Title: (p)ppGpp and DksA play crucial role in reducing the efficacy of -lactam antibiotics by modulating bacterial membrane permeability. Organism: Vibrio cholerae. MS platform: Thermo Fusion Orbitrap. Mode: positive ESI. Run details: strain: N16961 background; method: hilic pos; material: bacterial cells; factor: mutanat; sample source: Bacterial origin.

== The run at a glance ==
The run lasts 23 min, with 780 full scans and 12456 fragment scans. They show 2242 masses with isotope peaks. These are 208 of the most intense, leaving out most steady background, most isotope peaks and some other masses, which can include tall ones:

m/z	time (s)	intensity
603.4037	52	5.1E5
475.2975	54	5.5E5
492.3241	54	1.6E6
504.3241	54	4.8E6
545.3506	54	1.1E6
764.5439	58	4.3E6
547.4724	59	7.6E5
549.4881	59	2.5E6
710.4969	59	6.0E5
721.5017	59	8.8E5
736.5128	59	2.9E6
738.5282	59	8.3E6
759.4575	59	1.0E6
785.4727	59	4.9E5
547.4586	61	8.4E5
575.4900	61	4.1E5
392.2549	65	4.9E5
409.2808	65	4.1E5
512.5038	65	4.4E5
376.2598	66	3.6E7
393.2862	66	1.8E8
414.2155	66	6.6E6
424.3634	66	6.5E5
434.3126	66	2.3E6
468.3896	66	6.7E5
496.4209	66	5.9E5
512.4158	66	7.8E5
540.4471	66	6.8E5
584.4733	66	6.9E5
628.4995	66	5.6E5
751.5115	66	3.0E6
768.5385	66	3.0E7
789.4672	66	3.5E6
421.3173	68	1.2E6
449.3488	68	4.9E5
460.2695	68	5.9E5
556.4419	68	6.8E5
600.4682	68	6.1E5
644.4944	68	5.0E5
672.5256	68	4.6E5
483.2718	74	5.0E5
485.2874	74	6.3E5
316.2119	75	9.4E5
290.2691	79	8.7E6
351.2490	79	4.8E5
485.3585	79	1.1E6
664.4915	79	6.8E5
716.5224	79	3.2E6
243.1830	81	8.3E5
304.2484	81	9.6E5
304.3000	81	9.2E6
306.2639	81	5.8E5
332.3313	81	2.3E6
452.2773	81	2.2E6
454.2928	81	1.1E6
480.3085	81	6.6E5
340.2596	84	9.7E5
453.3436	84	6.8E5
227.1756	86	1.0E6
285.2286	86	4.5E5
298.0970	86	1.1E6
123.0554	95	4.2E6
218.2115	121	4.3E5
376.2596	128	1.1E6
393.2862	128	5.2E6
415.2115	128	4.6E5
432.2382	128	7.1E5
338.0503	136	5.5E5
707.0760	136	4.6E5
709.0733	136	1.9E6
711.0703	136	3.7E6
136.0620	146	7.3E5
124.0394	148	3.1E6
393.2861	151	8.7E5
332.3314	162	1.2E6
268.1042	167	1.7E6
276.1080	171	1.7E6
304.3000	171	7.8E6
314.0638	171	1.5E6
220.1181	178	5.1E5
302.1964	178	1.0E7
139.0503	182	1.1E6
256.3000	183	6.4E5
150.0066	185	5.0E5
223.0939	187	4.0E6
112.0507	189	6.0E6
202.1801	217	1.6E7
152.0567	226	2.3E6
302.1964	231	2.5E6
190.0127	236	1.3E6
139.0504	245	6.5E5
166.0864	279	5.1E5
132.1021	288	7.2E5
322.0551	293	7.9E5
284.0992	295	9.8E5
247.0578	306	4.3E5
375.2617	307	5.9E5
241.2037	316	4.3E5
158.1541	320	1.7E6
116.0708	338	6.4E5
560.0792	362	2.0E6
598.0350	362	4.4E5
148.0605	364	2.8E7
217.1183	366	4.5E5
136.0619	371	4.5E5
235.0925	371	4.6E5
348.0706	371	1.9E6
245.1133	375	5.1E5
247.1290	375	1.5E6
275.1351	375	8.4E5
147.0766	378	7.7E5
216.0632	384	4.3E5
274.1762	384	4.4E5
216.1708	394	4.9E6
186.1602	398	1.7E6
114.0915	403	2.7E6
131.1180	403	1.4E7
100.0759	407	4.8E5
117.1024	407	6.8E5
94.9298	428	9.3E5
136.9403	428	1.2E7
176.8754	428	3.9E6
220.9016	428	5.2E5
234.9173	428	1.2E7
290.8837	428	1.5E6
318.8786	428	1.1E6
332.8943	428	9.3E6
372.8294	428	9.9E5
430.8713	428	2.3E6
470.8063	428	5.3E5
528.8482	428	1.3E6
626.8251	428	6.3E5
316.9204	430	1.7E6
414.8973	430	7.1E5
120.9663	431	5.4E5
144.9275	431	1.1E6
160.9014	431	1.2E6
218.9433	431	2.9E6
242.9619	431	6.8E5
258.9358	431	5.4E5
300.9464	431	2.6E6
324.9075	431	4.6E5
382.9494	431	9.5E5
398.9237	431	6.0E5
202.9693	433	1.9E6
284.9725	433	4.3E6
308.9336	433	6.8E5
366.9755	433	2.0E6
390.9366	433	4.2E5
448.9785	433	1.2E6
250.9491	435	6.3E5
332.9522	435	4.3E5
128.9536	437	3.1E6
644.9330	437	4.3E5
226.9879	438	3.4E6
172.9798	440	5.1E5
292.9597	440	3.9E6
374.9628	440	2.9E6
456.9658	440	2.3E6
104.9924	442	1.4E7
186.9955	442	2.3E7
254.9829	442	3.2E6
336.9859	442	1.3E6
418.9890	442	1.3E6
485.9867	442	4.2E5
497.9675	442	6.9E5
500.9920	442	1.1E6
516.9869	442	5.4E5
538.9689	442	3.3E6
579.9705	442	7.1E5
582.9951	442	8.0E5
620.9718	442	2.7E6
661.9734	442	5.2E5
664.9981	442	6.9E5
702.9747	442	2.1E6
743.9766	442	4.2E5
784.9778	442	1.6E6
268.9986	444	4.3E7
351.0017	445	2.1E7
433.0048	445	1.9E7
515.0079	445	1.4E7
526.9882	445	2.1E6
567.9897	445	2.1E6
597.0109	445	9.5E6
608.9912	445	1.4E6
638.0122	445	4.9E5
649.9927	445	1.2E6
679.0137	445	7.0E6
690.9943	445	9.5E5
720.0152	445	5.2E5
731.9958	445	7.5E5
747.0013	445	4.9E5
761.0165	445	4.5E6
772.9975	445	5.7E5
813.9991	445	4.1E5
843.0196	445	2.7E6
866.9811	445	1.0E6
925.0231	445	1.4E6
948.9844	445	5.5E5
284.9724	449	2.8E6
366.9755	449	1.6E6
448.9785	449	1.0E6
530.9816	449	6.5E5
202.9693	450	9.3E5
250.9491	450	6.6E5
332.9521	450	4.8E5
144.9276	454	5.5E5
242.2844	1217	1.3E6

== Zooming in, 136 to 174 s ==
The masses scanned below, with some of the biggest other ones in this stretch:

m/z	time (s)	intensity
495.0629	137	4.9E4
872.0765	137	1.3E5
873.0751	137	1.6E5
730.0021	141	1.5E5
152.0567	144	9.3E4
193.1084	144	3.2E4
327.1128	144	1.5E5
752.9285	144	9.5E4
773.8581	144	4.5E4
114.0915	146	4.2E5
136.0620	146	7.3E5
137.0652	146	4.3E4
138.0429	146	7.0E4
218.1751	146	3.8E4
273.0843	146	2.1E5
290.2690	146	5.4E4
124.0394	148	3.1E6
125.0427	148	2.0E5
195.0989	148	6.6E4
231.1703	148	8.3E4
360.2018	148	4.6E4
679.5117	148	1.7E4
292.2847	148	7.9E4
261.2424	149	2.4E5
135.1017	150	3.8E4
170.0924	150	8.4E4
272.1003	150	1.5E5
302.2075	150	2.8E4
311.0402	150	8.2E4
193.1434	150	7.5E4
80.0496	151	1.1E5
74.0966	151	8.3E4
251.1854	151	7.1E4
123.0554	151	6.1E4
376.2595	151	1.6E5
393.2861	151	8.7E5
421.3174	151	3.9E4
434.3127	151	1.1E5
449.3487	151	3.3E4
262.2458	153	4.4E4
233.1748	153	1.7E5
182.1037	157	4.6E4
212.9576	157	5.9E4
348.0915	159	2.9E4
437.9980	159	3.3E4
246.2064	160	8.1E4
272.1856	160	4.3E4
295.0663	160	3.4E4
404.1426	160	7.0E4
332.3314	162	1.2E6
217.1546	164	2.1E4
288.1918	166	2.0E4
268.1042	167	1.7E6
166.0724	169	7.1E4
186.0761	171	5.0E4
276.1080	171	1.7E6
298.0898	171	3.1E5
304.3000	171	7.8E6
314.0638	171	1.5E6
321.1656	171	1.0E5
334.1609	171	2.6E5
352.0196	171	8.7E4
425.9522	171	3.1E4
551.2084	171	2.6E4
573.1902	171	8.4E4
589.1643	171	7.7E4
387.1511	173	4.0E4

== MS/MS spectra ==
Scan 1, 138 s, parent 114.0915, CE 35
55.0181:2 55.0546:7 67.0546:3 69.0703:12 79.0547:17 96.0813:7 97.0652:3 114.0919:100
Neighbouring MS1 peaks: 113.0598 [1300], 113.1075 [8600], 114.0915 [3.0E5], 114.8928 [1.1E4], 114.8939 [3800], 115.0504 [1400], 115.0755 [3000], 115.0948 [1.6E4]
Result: Assigned product ions: 97.0652 C6H9O+, 96.0813 C6H10N+, 79.0547 C6H7+, 69.0703 C5H9+, 67.0546 C5H7+, 55.0546 C4H7+. Composition C6H12NO+; not identified further.

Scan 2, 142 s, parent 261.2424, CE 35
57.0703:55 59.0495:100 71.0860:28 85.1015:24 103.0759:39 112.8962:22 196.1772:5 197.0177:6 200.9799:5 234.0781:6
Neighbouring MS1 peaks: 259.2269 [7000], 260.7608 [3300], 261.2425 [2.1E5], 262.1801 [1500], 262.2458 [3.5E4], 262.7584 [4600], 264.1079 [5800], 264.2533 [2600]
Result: Fragments: 103.0759 C5H11O2+, 59.0495 C3H7O+, 57.0703 C4H9+. Ion C15H33O3+, likely [M+H]+ of C15H32O3; structure open.
Candidates for C15H32O3 [M+H]+, with the chance of each:
  1-[2-(2-methoxyethoxy)ethoxy]decane, CCCCCCCCCCOCCOCCOC (45%)
  other (55%)

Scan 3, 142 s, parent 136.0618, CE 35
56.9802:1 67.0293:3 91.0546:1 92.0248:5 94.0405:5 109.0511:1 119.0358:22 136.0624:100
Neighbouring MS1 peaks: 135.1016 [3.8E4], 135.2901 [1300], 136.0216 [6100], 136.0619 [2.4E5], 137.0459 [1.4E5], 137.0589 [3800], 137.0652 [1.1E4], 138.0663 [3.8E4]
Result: Fragments: 119.0358 C5H3N4+, 94.0405 C4H4N3+, 92.0248 C4H2N3+. Composition C5H6N5+; not identified further. Class: Imidazopyrimidines.

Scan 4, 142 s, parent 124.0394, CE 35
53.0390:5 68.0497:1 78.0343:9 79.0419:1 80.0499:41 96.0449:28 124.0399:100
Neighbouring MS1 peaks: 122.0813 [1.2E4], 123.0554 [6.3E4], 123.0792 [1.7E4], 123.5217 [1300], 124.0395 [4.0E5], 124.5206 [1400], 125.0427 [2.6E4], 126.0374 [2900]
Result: C6H5NO2, seen as [M+H]+. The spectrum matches nicotinic acid, OC(=O)c1cccnc1 (MSI level 2). Could also be Isonicotinic acid (O=C(O)c1ccncc1). Class: Pyridines and derivatives.

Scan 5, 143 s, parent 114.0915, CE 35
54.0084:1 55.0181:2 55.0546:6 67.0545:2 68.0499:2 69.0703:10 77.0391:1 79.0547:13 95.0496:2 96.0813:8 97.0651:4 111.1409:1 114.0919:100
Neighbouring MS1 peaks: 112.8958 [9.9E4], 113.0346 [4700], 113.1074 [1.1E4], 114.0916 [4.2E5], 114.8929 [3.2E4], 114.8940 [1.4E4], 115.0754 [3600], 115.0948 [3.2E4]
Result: Composition C6H12NO+; not identified further.

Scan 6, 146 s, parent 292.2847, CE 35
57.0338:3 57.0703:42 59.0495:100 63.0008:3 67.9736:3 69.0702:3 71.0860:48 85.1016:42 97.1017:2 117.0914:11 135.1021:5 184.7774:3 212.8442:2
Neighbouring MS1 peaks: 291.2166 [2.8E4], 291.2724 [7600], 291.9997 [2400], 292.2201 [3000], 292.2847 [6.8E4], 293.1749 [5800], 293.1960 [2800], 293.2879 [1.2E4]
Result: Ion C16H38NO3+, likely [M+NH4]+ of C16H34O3; structure open.

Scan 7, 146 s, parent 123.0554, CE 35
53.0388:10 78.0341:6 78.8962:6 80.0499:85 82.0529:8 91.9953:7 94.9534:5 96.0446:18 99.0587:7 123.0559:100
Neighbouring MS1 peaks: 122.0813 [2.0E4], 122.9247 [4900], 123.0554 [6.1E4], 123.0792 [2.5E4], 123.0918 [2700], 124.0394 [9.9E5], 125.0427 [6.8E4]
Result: Precursor loses HCN to 96.0446, HNCO to 80.0499. Tentatively Nicotinamide, NC(=O)c1cccnc1 or a related isomer (C6H6N2O, [M+H]+). Class: Pyridines and derivatives.
Candidates for C6H6N2O [M+H]+, with the chance of each:
  Nicotinamide, NC(=O)c1cccnc1 (43%)
  Isonicotinamide, NC(=O)c1ccncc1 (4%)
  other (53%)

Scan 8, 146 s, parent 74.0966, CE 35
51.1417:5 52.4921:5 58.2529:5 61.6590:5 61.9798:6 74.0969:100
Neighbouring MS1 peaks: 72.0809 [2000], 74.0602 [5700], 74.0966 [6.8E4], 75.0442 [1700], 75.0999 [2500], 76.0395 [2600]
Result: Composition C4H12N+; not identified further. May be an in-source fragment.

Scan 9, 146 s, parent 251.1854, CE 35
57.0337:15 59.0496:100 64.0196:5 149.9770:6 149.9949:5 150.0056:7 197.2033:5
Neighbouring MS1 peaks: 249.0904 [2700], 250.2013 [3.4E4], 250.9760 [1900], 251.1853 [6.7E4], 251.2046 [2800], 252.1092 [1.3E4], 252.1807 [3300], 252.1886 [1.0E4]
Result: Fragments: 59.0496 C3H7O+, 57.0337 C3H5O+. Tentatively Tetrapropylene glycol, CC(O)COC(C)COC(C)COC(C)CO (C12H26O5, [M+H]+). Class: Organooxygen compounds.
Candidates for C12H26O5 [M+H]+, with the chance of each:
  Tetrapropylene glycol, CC(O)COC(C)COC(C)COC(C)CO (51%)
  CC(O)COC(C)COCC(C)OCC(C)O (6%)
  1-[2-[2-(2-hydroxypropoxy)propoxy]propoxy]propan-2-ol, CC(O)COCC(C)OCC(C)OCC(C)O (5%)
  CC(O)COCC(C)OC(C)COCC(C)O (5%)
  3-[3-[3-(3-hydroxypropoxy)propoxy]propoxy]propan-1-ol, OCCCOCCCOCCCOCCCO (5%)
  other (28%)

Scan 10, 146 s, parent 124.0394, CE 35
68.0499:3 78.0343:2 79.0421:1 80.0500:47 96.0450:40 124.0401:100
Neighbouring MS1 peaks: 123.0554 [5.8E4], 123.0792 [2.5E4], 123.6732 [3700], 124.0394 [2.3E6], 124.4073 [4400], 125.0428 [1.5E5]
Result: Precursor loses CO to 96.0450, CO2 to 80.0500. Assigned ions: 96.0450 C5H6NO+, 80.0500 C5H6N+, 78.0343 C5H4N+, 68.0499 C4H6N+. Likely nicotinic acid, O=C(O)c1cccnc1 or a close isomer (C6H5NO2, [M+H]+). Class: Pyridines and derivatives.
Candidates for C6H5NO2 [M+H]+, with the chance of each:
  nicotinic acid, O=C(O)c1cccnc1 (48%)
  Isonicotinic acid, O=C(O)c1ccncc1 (7%)
  1,4-dihydrofuro[3,4-b]pyrrol-6-one, O=C1OCc2cc[nH]c21 (3%)
  other (42%)

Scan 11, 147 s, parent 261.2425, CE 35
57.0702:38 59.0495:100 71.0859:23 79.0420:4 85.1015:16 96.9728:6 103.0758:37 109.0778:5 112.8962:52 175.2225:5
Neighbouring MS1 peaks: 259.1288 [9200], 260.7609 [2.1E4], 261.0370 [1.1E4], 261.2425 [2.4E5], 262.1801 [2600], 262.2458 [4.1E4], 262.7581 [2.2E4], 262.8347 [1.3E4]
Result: Ion C15H33O3+, likely [M+H]+ of C15H32O3; structure open. Class: Organooxygen compounds.
Candidates for C15H32O3 [M+H]+, with the chance of each:
  1-[2-(2-methoxyethoxy)ethoxy]decane, CCCCCCCCCCOCCOCCOC (45%)
  other (55%)

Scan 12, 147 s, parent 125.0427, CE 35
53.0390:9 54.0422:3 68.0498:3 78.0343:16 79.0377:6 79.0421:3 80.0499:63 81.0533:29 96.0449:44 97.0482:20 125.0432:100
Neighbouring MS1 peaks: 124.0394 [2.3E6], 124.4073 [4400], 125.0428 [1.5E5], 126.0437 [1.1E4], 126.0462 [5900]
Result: Likely nicotinic acid, O=C(O)c1cccnc1 (C6H5NO2, [M+H]+). Class: Pyridines and derivatives. What was isolated is the M+1 isotope of that ion.

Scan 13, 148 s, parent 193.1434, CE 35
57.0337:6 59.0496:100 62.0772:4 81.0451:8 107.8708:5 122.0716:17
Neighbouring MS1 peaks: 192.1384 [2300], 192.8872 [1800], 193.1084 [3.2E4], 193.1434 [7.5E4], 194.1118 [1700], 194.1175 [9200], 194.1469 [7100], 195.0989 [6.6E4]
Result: Fragments: 59.0496 C3H7O+, 57.0337 C3H5O+. Ion C9H21O4+, likely [M+H]+ of C9H20O4; structure open. Class: Organooxygen compounds.
Candidates for C9H20O4 [M+H]+, with the chance of each:
  2-[2-(2-hydroxypropoxy)propoxy]propan-1-ol, CC(O)COC(C)COC(C)CO (13%)
  3-[3-(3-hydroxypropoxy)propoxy]propan-1-ol, OCCCOCCCOCCCO (6%)
  1-[2-(2-hydroxypropoxy)propoxy]propan-2-ol, CC(O)COCC(C)OCC(C)O (4%)
  other (77%)

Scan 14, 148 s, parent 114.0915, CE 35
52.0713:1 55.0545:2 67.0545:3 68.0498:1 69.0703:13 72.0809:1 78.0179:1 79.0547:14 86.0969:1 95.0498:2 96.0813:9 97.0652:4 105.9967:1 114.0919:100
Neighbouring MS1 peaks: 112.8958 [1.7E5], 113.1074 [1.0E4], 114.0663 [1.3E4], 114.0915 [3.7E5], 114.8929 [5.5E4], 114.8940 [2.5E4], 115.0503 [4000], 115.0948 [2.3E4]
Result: Composition C6H12NO+; not identified further.

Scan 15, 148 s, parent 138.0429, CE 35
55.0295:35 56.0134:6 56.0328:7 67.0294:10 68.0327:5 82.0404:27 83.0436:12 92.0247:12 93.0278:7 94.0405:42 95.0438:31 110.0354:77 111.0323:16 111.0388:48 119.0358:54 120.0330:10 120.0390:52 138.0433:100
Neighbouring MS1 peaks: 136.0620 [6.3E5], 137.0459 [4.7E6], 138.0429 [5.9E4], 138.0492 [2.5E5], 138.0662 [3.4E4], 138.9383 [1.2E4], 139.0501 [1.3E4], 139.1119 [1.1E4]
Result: No annotation. The spectrum may be mixed.

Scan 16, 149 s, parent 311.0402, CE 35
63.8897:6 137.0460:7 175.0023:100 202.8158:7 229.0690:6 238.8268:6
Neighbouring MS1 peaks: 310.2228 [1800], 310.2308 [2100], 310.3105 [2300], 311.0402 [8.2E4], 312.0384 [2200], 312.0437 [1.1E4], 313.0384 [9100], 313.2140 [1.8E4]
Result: Composition C10H8KN8O2+; not identified further. This ion alone may not settle the call.

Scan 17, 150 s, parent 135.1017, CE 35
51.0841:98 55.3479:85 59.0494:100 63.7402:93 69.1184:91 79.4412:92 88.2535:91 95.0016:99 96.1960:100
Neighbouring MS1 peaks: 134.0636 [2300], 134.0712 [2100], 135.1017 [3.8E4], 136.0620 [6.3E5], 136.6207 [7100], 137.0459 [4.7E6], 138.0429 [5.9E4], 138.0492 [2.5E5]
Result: Composition C6H15O3+; not identified further. A better scan would help confirm this. Much of the strong signal is not assigned to this ion.

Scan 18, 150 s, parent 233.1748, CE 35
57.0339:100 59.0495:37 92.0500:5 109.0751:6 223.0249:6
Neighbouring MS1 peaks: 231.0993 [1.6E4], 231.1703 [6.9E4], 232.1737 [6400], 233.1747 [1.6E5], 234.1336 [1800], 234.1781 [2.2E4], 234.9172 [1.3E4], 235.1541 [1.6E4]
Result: Fragment formulas: 59.0495 C3H7O+, 57.0339 C3H5O+. Composition C12H25O4+; not identified further.
Candidates, with the chance of each:
  Tetrapropylene glycol, CC(O)COC(C)COC(C)COC(C)CO as [M+H-H2O]+ (6%)
  3-[3-(3-prop-2-enoxypropoxy)propoxy]propan-1-ol, C=CCOCCCOCCCOCCCO as [M+H]+ (5%)
  CC=COC(C)COCC(C)OCC(C)O as [M+H]+ (in silico) (4%)
  other (85%)

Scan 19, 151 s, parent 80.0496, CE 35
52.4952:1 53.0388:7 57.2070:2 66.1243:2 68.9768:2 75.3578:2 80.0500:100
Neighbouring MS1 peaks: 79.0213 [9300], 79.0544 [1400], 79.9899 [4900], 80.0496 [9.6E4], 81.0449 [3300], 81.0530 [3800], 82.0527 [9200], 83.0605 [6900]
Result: Precursor loses HCN to 53.0388. Composition C5H6N+; not identified further. A better scan would help confirm this.

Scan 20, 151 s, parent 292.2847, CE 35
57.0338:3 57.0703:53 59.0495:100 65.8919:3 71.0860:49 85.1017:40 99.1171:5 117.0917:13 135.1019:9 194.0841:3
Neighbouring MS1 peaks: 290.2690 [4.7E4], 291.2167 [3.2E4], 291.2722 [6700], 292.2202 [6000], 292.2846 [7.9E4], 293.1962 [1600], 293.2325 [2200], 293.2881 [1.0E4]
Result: Ion C16H38NO3+, likely [M+NH4]+ of C16H34O3; structure open.

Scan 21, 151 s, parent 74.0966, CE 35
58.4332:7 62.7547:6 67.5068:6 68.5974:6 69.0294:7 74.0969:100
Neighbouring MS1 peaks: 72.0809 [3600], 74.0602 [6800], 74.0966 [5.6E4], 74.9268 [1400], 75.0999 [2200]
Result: Composition C4H12N+; not identified further. May be an in-source fragment.

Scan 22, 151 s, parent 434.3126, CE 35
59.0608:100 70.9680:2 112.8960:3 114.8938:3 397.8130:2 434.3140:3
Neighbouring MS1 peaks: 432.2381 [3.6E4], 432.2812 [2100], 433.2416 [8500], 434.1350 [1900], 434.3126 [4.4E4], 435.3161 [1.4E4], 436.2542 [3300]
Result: Ion formula probably C23H40N5O3+. This ion alone may not settle the call.

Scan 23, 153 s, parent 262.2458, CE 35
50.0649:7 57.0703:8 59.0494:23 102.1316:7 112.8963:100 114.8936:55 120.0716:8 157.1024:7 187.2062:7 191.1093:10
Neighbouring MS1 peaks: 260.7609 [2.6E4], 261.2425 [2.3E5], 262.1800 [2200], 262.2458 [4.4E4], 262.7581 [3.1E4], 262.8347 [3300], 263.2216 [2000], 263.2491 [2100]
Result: Composition C15H33O3+; not identified further. What was isolated is the M+1 isotope of that ion.

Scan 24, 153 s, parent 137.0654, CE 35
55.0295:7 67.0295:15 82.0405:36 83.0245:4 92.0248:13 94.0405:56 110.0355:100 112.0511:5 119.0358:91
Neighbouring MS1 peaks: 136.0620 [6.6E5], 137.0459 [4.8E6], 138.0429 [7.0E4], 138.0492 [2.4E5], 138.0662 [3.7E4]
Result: Ion formula probably C5H6N5+. What was isolated is the M+1 isotope of that ion. The spectrum may be mixed.

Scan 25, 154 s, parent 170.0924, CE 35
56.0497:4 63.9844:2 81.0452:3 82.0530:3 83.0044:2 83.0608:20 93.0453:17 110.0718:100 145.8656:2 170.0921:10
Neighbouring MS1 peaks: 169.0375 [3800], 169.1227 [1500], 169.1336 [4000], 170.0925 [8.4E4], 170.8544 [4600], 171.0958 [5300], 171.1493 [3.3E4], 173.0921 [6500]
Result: Putatively Histidine methyl ester (C7H11N3O2, [M+H]+): COC(=O)C(N)Cc1cnc[nH]1. (Organic acids and derivatives / Carboxylic acids and derivatives)

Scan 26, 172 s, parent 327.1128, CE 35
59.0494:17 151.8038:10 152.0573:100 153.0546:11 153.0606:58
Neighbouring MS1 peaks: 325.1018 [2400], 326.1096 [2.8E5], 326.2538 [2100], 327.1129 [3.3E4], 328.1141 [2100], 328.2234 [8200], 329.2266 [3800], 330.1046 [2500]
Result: Ion formula probably C12H16N5O6+. What was isolated is the M+1 isotope of that ion.

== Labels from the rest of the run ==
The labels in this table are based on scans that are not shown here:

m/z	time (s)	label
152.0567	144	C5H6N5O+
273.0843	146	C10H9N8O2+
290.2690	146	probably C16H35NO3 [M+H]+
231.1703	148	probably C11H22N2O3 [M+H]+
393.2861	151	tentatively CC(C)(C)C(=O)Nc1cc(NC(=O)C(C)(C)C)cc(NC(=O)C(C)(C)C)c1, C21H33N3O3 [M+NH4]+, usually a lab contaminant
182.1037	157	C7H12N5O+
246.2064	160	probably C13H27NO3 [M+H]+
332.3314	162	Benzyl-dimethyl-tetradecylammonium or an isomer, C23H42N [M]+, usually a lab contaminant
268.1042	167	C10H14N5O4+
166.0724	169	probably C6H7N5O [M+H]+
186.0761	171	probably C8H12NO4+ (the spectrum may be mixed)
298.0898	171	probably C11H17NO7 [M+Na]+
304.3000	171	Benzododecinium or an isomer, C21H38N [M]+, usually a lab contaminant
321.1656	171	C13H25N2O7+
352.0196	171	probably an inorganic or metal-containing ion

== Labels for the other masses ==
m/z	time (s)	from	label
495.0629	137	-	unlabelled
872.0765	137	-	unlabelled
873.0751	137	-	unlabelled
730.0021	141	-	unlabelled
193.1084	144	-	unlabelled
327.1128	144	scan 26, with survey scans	probably an isotope peak of 326.1097
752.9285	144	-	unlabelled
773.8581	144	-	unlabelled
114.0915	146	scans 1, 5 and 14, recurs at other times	C6H12NO+ (perhaps background, or a peak's tail)
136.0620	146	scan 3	C5H6N5+
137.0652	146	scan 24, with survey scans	probably an isotope peak of 136.0620
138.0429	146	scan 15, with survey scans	probably an isotope peak of 137.0459
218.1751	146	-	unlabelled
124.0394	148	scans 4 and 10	putatively nicotinic acid or an isomer, C6H5NO2 [M+H]+
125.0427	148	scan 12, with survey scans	probably an isotope peak of 124.0394
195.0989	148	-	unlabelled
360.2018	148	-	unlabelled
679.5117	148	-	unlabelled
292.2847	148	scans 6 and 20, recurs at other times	probably C16H34O3 [M+NH4]+ (perhaps background, or a peak's tail)
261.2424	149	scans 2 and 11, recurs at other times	probably C15H32O3 [M+H]+ (perhaps background, or a peak's tail)
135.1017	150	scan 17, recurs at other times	probably C6H15O3+ (the spectrum may be mixed) (perhaps background, or a peak's tail)
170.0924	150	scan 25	putatively Histidine methyl ester, C7H11N3O2 [M+H]+
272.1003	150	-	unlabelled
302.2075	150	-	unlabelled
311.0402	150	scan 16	probably C10H8KN8O2+
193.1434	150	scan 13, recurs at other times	probably C9H20O4 [M+H]+ (perhaps background, or a peak's tail)
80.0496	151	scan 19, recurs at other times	probably C5H6N+ (perhaps background, or a peak's tail)
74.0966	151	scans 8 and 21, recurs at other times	probably C4H12N+ (perhaps background, or a peak's tail)
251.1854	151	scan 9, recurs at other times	tentatively Tetrapropylene glycol, C12H26O5 [M+H]+, usually a lab contaminant (perhaps background, or a peak's tail)
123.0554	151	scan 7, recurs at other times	tentatively Nicotinamide or an isomer, C6H6N2O [M+H]+ (perhaps background, or a peak's tail)
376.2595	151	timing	probably [M+H]+ of the molecule that gives 393.2861 (C21H33N3O3), usually a lab contaminant
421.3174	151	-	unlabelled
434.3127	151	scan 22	tentatively C23H40N5O3+
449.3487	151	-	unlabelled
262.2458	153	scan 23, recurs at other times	perhaps an isotope peak of C15H33O3+ (perhaps background, or a peak's tail)
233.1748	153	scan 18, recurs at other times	C12H25O4+ (perhaps background, or a peak's tail)
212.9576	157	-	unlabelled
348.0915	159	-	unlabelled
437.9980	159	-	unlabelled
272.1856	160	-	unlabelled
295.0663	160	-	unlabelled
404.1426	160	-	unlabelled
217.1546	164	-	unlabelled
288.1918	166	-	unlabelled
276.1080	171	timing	probably [M+H]+ of the molecule that gives 298.0898 (C11H17NO7)
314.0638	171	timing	probably [M+K]+ of the molecule that gives 298.0898 (C11H17NO7)
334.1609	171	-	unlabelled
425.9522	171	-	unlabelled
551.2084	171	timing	probably [2M+H]+ of the molecule that gives 298.0898 (C11H17NO7)
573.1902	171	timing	probably [2M+Na]+ of the molecule that gives 298.0898 (C11H17NO7)
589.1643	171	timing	probably [2M+K]+ of the molecule that gives 298.0898 (C11H17NO7)
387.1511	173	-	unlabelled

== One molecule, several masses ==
- At 151 s, 2 masses probably come from one molecule, tentatively CC(C)(C)C(=O)Nc1cc(NC(=O)C(C)(C)C)cc(NC(=O)C(C)(C)C)c1 (C21H33N3O3), usually a lab contaminant: 393.2861 [M+NH4]+ and 376.2595 [M+H]+.
- At 171 s, 6 masses probably come from one molecule, C11H17NO7: 298.0898 [M+Na]+, 276.1080 [M+H]+, 314.0638 [M+K]+, 551.2084 [2M+H]+, 573.1902 [2M+Na]+ and 589.1643 [2M+K]+.